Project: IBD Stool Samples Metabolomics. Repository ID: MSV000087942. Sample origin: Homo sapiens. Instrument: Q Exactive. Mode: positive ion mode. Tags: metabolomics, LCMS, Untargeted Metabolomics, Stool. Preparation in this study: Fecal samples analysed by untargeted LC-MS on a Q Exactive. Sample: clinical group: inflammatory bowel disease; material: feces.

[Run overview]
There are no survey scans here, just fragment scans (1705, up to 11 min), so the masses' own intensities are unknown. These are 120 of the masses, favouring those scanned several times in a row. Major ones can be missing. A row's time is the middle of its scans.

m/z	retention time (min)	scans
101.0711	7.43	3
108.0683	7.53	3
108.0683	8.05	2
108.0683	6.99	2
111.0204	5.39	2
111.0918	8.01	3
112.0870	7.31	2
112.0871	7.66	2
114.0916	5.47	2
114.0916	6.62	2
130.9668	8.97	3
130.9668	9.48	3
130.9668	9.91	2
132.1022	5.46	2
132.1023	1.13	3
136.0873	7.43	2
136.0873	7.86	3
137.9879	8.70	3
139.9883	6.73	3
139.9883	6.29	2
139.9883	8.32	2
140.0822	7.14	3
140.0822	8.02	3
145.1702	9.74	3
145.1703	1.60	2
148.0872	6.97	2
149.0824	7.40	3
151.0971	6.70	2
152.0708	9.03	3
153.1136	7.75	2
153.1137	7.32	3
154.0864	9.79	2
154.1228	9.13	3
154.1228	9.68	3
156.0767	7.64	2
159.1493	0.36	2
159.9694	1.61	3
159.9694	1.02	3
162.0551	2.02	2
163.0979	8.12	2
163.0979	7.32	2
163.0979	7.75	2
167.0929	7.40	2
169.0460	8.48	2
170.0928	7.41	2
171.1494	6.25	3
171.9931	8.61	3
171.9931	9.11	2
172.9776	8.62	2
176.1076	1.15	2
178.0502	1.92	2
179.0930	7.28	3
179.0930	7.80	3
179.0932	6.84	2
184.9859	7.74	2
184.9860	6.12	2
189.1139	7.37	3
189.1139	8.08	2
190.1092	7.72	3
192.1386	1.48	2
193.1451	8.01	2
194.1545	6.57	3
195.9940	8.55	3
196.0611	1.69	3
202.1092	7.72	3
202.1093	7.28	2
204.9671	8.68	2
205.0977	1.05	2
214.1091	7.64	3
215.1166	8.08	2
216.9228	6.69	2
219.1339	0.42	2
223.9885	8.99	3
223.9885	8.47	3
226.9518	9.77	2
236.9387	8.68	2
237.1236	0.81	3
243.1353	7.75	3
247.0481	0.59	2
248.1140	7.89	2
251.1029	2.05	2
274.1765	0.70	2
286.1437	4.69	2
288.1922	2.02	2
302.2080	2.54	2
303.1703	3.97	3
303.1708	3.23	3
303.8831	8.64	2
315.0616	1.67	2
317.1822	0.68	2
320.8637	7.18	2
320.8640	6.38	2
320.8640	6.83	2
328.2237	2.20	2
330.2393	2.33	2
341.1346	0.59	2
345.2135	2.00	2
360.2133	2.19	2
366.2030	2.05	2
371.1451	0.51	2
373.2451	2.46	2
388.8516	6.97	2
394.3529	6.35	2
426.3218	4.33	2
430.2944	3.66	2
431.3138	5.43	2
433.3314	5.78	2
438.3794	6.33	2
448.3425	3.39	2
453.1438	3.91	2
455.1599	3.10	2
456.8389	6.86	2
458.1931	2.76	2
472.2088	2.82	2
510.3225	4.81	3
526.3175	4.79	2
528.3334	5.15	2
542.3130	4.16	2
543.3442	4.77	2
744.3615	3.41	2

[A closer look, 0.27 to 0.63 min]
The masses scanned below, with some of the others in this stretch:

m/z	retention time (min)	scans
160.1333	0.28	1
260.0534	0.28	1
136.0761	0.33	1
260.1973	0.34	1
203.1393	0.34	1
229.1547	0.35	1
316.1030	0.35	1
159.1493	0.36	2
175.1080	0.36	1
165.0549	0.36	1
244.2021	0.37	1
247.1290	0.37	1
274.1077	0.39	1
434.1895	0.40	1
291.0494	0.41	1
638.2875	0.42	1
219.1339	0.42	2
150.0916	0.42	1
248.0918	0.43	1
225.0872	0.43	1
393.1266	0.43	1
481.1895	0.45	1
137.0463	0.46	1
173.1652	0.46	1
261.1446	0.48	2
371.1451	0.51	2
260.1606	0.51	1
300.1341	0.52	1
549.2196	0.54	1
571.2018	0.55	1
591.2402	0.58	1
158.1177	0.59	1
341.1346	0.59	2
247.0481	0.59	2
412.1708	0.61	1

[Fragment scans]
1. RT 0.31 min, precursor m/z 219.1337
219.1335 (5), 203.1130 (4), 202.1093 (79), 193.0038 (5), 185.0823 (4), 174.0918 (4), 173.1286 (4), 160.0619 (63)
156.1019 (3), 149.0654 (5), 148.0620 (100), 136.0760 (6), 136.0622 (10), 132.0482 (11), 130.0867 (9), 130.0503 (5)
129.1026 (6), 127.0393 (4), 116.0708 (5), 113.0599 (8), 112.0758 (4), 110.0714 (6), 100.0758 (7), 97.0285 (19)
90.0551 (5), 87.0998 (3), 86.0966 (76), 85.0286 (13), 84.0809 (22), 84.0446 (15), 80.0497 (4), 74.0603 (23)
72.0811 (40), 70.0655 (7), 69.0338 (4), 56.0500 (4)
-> Likely formula C9H18N2O4 ([M+H]+, ion C9H19N2O4+).

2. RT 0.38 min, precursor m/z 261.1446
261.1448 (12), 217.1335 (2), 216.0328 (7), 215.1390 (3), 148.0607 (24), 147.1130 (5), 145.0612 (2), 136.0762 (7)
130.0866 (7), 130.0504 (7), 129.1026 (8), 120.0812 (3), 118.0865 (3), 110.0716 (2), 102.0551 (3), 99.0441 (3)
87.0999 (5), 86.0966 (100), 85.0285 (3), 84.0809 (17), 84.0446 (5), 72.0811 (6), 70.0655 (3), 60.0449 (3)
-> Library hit: Leu-Glu; C11H20N2O5; [M+H]+; CC(C)CC(N)C(=O)NC(CCC(=O)O)C(=O)O. A positional isomer or stereoisomer could give the same spectrum. Belongs to Organic acids and derivatives > Carboxylic acids and derivatives.
Fragment ions:
  60.0449 = C2H6NO+
  70.0655 = C4H8N+
  72.0811 = C4H10N+
  84.0446 = C4H6NO+
  84.0809 = C5H10N+
  85.0285 = C4H5O2+
  86.0966 = C5H12N+
  102.0551 = C4H8NO2+
  118.0865 = C5H12NO2+
  129.1026 = C6H13N2O+
  130.0504 = C5H8NO3+
  130.0866 = C6H12NO2+
  136.0762 = C8H10NO+
  145.0612 = C5H9N2O3+
  147.1130 = C6H15N2O2+
  148.0607 = C5H10NO4+
  215.1390 = C10H19N2O3+ (CH2O2 lost)
  261.1448 = C11H21N2O5+ (precursor)

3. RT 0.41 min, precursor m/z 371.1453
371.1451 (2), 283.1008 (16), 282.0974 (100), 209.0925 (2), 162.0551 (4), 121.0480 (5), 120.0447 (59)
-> Likely formula C16H22N2O8 ([M+H]+, ion C16H23N2O8+). (p = 0.99).
Fragment ions:
  120.0447 = C7H6NO+
  162.0551 = C9H8NO2+
  282.0974 = C13H16NO6+ (C3H7NO2 lost)
  371.1451 = C16H23N2O8+ (precursor)
Ranked candidates for C16H22N2O8 [M+H]+:
  CC(NC(=O)c1ccc(NC2OC(CO)C(O)C(O)C2O)cc1)C(=O)O (in silico) (0.21)
  not listed (0.79)

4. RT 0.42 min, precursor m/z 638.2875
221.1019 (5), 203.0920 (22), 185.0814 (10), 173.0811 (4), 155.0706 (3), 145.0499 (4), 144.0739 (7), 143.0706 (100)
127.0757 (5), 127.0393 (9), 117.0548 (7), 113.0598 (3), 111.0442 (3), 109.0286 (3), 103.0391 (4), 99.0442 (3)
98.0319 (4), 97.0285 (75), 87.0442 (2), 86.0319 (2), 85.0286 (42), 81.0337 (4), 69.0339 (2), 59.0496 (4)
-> Likely formula C24H44O18 ([M+NH4]+, ion C24H48NO18+). (p = 0.89). Likely class: Organooxygen compounds.
Fragment ions:
  81.0337 = C5H5O+
  85.0286 = C4H5O2+
  97.0285 = C5H5O2+
  117.0548 = C5H9O3+
  127.0393 = C6H7O3+
  127.0757 = C7H11O2+
  143.0706 = C7H11O3+
  145.0499 = C6H9O4+
  173.0811 = C8H13O4+
  185.0814 = C9H13O4+
  203.0920 = C9H15O5+
  221.1019 = C9H17O6+

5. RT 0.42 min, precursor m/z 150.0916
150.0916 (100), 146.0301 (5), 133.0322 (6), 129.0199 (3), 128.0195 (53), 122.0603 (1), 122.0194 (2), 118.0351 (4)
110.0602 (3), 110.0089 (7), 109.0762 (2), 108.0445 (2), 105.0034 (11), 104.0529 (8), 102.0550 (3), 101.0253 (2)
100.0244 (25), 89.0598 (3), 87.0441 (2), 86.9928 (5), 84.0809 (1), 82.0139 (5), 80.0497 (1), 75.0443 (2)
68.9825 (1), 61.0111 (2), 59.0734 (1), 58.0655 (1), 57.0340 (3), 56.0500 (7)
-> Best ion formula, uncertain: C9H12NO+. Another ion of the same compound would help confirm this.

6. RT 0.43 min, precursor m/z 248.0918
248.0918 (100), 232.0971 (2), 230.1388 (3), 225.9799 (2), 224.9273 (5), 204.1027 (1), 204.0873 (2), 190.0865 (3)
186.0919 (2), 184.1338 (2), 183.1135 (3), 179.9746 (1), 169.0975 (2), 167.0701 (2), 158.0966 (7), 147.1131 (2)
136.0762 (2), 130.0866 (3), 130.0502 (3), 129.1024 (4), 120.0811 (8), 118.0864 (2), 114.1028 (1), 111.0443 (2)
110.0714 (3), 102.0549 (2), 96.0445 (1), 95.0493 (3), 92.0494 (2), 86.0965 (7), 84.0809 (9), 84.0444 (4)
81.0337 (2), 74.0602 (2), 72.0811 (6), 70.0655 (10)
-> The ion is C13H14NO4+. (p = 0.93).
Fragment ions:
  70.0655 = C4H8N+
  74.0602 = C3H8NO+
  81.0337 = C5H5O+
  84.0444 = C4H6NO+
  84.0809 = C5H10N+
  92.0494 = C6H6N+
  95.0493 = C6H7O+
  96.0445 = C5H6NO+
  102.0549 = C4H8NO2+
  111.0443 = C6H7O2+
  120.0811 = C8H10N+
  130.0502 = C5H8NO3+
  136.0762 = C8H10NO+
  158.0966 = C11H12N+ (C2H2O4 lost)
  167.0701 = C9H11O3+ (C4H3NO lost)
  186.0919 = C12H12NO+ (CH2O3 lost)
  190.0865 = C11H12NO2+ (C2H2O2 lost)
  204.1027 = C12H14NO2+ (CO2 lost)
  248.0918 = C13H14NO4+ (precursor)

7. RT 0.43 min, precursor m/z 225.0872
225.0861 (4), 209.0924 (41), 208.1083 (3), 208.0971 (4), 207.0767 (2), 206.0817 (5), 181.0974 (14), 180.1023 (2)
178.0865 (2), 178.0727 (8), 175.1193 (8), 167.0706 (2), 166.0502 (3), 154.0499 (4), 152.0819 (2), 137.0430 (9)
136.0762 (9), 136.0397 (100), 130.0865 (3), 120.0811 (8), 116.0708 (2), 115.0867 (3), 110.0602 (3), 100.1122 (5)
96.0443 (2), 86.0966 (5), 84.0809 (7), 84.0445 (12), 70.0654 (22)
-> Likely formula C10H12N2O4 ([M+H]+, ion C10H13N2O4+). (p = 0.97).
Fragment ions:
  70.0654 = C4H8N+
  84.0445 = C4H6NO+
  84.0809 = C5H10N+
  120.0811 = C8H10N+
  136.0397 = C7H6NO2+ (C3H7NO2 lost)
  136.0762 = C8H10NO+ (C2H3NO3 lost)
  154.0499 = C7H8NO3+ (C3H5NO lost)
  181.0974 = C9H13N2O2+ (CO2 lost)
  225.0861 = C10H13N2O4+ (precursor)

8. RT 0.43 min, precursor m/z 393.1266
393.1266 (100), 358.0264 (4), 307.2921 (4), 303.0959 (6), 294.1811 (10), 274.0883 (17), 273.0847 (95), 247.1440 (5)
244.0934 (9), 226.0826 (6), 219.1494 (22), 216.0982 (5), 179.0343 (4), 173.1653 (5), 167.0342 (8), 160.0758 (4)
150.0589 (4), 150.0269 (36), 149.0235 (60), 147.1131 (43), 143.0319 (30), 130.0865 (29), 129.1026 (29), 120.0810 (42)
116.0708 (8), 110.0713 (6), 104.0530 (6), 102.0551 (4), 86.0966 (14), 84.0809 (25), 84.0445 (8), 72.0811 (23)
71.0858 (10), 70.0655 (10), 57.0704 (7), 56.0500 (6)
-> Comes out with scan 3, and together they fit one molecule, C16H22N2O8, as [M+H]+ there and [M+Na]+ here. The ion is then C16H22N2NaO8+.
Fragment ions:
  56.0500 = C3H6N+
  57.0704 = C4H9+
  70.0655 = C4H8N+
  71.0858 = C5H11+
  72.0811 = C4H10N+
  84.0445 = C4H6NO+
  84.0809 = C5H10N+
  86.0966 = C5H12N+
  102.0551 = C4H8NO2+
  116.0708 = C5H10NO2+
  120.0810 = C8H10N+
  129.1026 = C6H13N2O+
  130.0865 = C6H12NO2+
  143.0319 = C4H8NaO4+
  147.1131 = C6H15N2O2+
  149.0235 = C8H5O3+
  160.0758 = C10H10NO+
  167.0342 = C8H7O4+
  179.0343 = C9H7O4+
  219.1494 = C13H19N2O+
  247.1440 = C14H19N2O2+
  273.0847 = C12H14N2NaO4+
  303.0959 = C13H16N2NaO5+ (C3H6O3 lost)
  393.1266 = C16H22N2NaO8+ (precursor)

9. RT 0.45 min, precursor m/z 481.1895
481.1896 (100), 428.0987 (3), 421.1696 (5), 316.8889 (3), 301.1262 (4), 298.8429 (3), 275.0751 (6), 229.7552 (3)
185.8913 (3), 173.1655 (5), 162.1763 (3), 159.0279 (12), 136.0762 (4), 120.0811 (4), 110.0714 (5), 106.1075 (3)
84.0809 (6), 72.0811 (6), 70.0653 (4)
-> Precursor loses C2H4O2 to 421.1696, C6H12O6 to 301.1262. Small ions: 173.1655 C9H21N2O+, 136.0762 C8H10NO+, 120.0811 C8H10N+, 110.0714 C5H8N3+, 84.0809 C5H10N+, 72.0811 C4H10N+, 70.0653 C4H8N+. Commonly read as 136.0762 (tyrosine immonium), 120.0811 (phenylalanine immonium), 110.0714 (histidine immonium), though other structures fit.

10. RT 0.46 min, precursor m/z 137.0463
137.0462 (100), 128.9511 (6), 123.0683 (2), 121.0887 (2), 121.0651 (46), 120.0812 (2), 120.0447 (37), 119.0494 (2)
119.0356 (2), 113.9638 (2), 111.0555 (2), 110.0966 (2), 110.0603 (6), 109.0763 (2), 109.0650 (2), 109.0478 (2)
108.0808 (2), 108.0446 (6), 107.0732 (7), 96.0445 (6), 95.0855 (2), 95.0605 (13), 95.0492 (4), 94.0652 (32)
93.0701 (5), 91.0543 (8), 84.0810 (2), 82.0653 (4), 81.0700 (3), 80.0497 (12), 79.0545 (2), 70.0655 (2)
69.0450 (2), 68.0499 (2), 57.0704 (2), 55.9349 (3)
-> Best ion formula, uncertain: C5H5N4O+.

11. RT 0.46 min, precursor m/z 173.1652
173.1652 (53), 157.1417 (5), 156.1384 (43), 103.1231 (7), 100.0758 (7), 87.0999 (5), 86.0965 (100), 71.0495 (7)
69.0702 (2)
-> The ion is C9H21N2O+. (p = 1.00).
Fragment ions:
  71.0495 = C4H7O+
  86.0965 = C5H12N+ (C4H9NO lost)
  100.0758 = C5H10NO+ (C4H11N lost)
  103.1231 = C5H15N2+ (C4H6O lost)
  156.1384 = C9H18NO+ (NH3 lost)
  173.1652 = C9H21N2O+ (precursor)

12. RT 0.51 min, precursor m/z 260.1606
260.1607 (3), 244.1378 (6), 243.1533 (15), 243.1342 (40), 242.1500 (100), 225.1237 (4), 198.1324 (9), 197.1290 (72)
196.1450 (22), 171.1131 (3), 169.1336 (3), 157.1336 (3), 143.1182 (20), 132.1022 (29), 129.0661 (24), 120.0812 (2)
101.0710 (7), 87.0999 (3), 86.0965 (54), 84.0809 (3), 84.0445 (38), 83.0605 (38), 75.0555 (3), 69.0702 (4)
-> Likely formula C11H21N3O4 ([M+H]+, ion C11H22N3O4+). (p = 1.00). Likely class: Carboxylic acids and derivatives.
Fragment ions:
  69.0702 = C5H9+
  83.0605 = C4H7N2+
  84.0445 = C4H6NO+
  86.0965 = C5H12N+
  101.0710 = C4H9N2O+
  129.0661 = C5H9N2O2+
  132.1022 = C6H14NO2+
  143.1182 = C7H15N2O+
  196.1450 = C10H18N3O+ (CH2O2 + H2O lost)
  197.1290 = C10H17N2O2+ (CH5NO2 lost)
  242.1500 = C11H20N3O3+ (H2O lost)
  243.1342 = C11H19N2O4+ (NH3 lost)
  260.1607 = C11H22N3O4+ (precursor)
Ranked candidates for C11H21N3O4 [M+H]+:
  Gln-Ile, CCC(C)C(NC(=O)C(N)CCC(N)=O)C(=O)O (0.10)
  Gln-Leu, CC(C)CC(NC(=O)C(N)CCC(N)=O)C(=O)O (0.06)
  not listed (0.84)

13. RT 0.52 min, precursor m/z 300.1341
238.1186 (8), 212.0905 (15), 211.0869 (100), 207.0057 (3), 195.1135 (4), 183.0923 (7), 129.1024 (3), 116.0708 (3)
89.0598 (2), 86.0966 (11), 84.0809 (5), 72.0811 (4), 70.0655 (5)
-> Best ion formula, uncertain: C16H18N3O3+. (p = 0.53).
Fragment ions:
  70.0655 = C4H8N+
  72.0811 = C4H10N+
  84.0809 = C5H10N+
  86.0966 = C5H12N+
  183.0923 = C12H11N2+
  195.1135 = C10H15N2O2+
  211.0869 = C13H11N2O+ (C3H7NO2 lost)

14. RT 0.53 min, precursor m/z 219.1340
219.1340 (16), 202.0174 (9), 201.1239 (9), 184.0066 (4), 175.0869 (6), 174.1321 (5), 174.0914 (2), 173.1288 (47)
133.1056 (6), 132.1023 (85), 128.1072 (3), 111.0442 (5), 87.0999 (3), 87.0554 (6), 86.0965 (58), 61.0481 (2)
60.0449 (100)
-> C9H18N2O4, seen as [M+H]+. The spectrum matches Serylleucine, OCC(N)C(=O)NC(CC(C)C)C(=O)O (MSI level 2). Ambiguous: Ser-Ile (CCC(C)C(NC(=O)C(N)CO)C(=O)O) fits too. Class: Organic acids and derivatives > Carboxylic acids and derivatives.
Fragment ions:
  60.0449 = C2H6NO+
  86.0965 = C5H12N+
  87.0554 = C3H7N2O+
  128.1072 = C7H14NO+ (C2H5NO3 lost)
  132.1023 = C6H14NO2+ (C3H5NO2 lost)
  173.1288 = C8H17N2O2+ (CH2O2 lost)
  201.1239 = C9H17N2O3+ (H2O lost)
  219.1340 = C9H19N2O4+ (precursor)

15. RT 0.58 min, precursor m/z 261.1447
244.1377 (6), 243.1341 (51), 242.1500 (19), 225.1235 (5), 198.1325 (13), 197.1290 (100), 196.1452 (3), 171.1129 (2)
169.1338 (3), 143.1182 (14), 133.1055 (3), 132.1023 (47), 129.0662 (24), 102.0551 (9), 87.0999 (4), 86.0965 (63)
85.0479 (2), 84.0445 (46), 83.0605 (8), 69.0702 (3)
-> Likely formula C11H20N2O5 ([M+H]+, ion C11H21N2O5+). (p = 0.99).
Fragment ions:
  83.0605 = C4H7N2+
  84.0445 = C4H6NO+
  86.0965 = C5H12N+
  102.0551 = C4H8NO2+
  129.0662 = C5H9N2O2+
  132.1023 = C6H14NO2+
  143.1182 = C7H15N2O+
  197.1290 = C10H17N2O2+ (CH2O2 + H2O lost)
  225.1235 = C11H17N2O3+ (2 H2O lost)
  243.1341 = C11H19N2O4+ (H2O lost)
Ranked candidates for C11H20N2O5 [M+H]+:
  glutamylisoleucine, CCC(C)C(NC(=O)C(N)CCC(=O)O)C(=O)O (0.43)
  Glu-Leu, CC(C)CC(NC(=O)C(N)CCC(=O)O)C(=O)O (0.03)
  gamma-Glu-Ile, CCC(C)C(NC(=O)CCC(N)C(=O)O)C(=O)O (0.03)
  not listed (0.51)

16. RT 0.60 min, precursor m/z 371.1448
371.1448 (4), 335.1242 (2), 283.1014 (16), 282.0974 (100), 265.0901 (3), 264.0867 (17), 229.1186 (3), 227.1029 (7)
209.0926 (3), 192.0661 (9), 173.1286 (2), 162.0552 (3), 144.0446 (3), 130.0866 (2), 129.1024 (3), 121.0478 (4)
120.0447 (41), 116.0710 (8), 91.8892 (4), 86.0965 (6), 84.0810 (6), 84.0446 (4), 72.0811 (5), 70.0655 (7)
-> Likely formula C16H22N2O8 ([M+H]+, ion C16H23N2O8+). (p = 0.96).
Fragment ions:
  70.0655 = C4H8N+
  72.0811 = C4H10N+
  84.0810 = C5H10N+
  86.0965 = C5H12N+
  116.0710 = C5H10NO2+
  120.0447 = C7H6NO+
  192.0661 = C10H10NO3+
  227.1029 = C10H15N2O4+
  264.0867 = C13H14NO5+
  282.0974 = C13H16NO6+ (C3H7NO2 lost)
  371.1448 = C16H23N2O8+ (precursor)
Ranked candidates for C16H22N2O8 [M+H]+:
  CC(NC(=O)c1ccc(NC2OC(CO)C(O)C(O)C2O)cc1)C(=O)O (in silico) (0.21)
  not listed (0.79)

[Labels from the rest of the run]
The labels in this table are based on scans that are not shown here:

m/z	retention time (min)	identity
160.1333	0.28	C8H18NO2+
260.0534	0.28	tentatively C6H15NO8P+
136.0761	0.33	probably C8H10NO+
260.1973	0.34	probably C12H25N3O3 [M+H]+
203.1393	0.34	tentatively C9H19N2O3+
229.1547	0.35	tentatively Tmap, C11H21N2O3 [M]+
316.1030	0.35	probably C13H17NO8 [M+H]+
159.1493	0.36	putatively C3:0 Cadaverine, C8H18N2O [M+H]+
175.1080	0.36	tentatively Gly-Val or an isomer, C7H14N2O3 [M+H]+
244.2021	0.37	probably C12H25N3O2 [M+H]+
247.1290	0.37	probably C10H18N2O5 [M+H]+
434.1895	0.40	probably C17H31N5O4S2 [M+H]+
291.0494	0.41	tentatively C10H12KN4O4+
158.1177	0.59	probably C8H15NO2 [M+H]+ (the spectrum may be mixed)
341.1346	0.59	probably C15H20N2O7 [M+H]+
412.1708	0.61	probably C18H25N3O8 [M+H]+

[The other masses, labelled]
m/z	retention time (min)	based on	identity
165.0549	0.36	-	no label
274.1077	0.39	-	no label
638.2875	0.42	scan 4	probably C24H44O18 [M+NH4]+
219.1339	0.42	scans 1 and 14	putatively Serylleucine or an isomer, C9H18N2O4 [M+H]+
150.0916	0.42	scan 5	tentatively C9H12NO+
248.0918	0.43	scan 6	C13H14NO4+
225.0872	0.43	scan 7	probably C10H12N2O4 [M+H]+
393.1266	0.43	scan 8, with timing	probably [M+Na]+ of the molecule that gives 371.1451 (C16H22N2O8)
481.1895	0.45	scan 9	no label
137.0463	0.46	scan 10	tentatively C5H5N4O+
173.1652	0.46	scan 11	C9H21N2O+
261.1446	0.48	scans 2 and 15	putatively Leu-Glu or an isomer, C11H20N2O5 [M+H]+
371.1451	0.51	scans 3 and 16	probably C16H22N2O8 [M+H]+
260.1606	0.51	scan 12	probably C11H21N3O4 [M+H]+
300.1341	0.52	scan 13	tentatively C16H18N3O3+
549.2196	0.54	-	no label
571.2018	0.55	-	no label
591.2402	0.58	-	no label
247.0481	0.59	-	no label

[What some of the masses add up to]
- At 0.51 min, 2 masses probably come from one molecule, C16H22N2O8: 371.1451 [M+H]+ and 393.1266 [M+Na]+.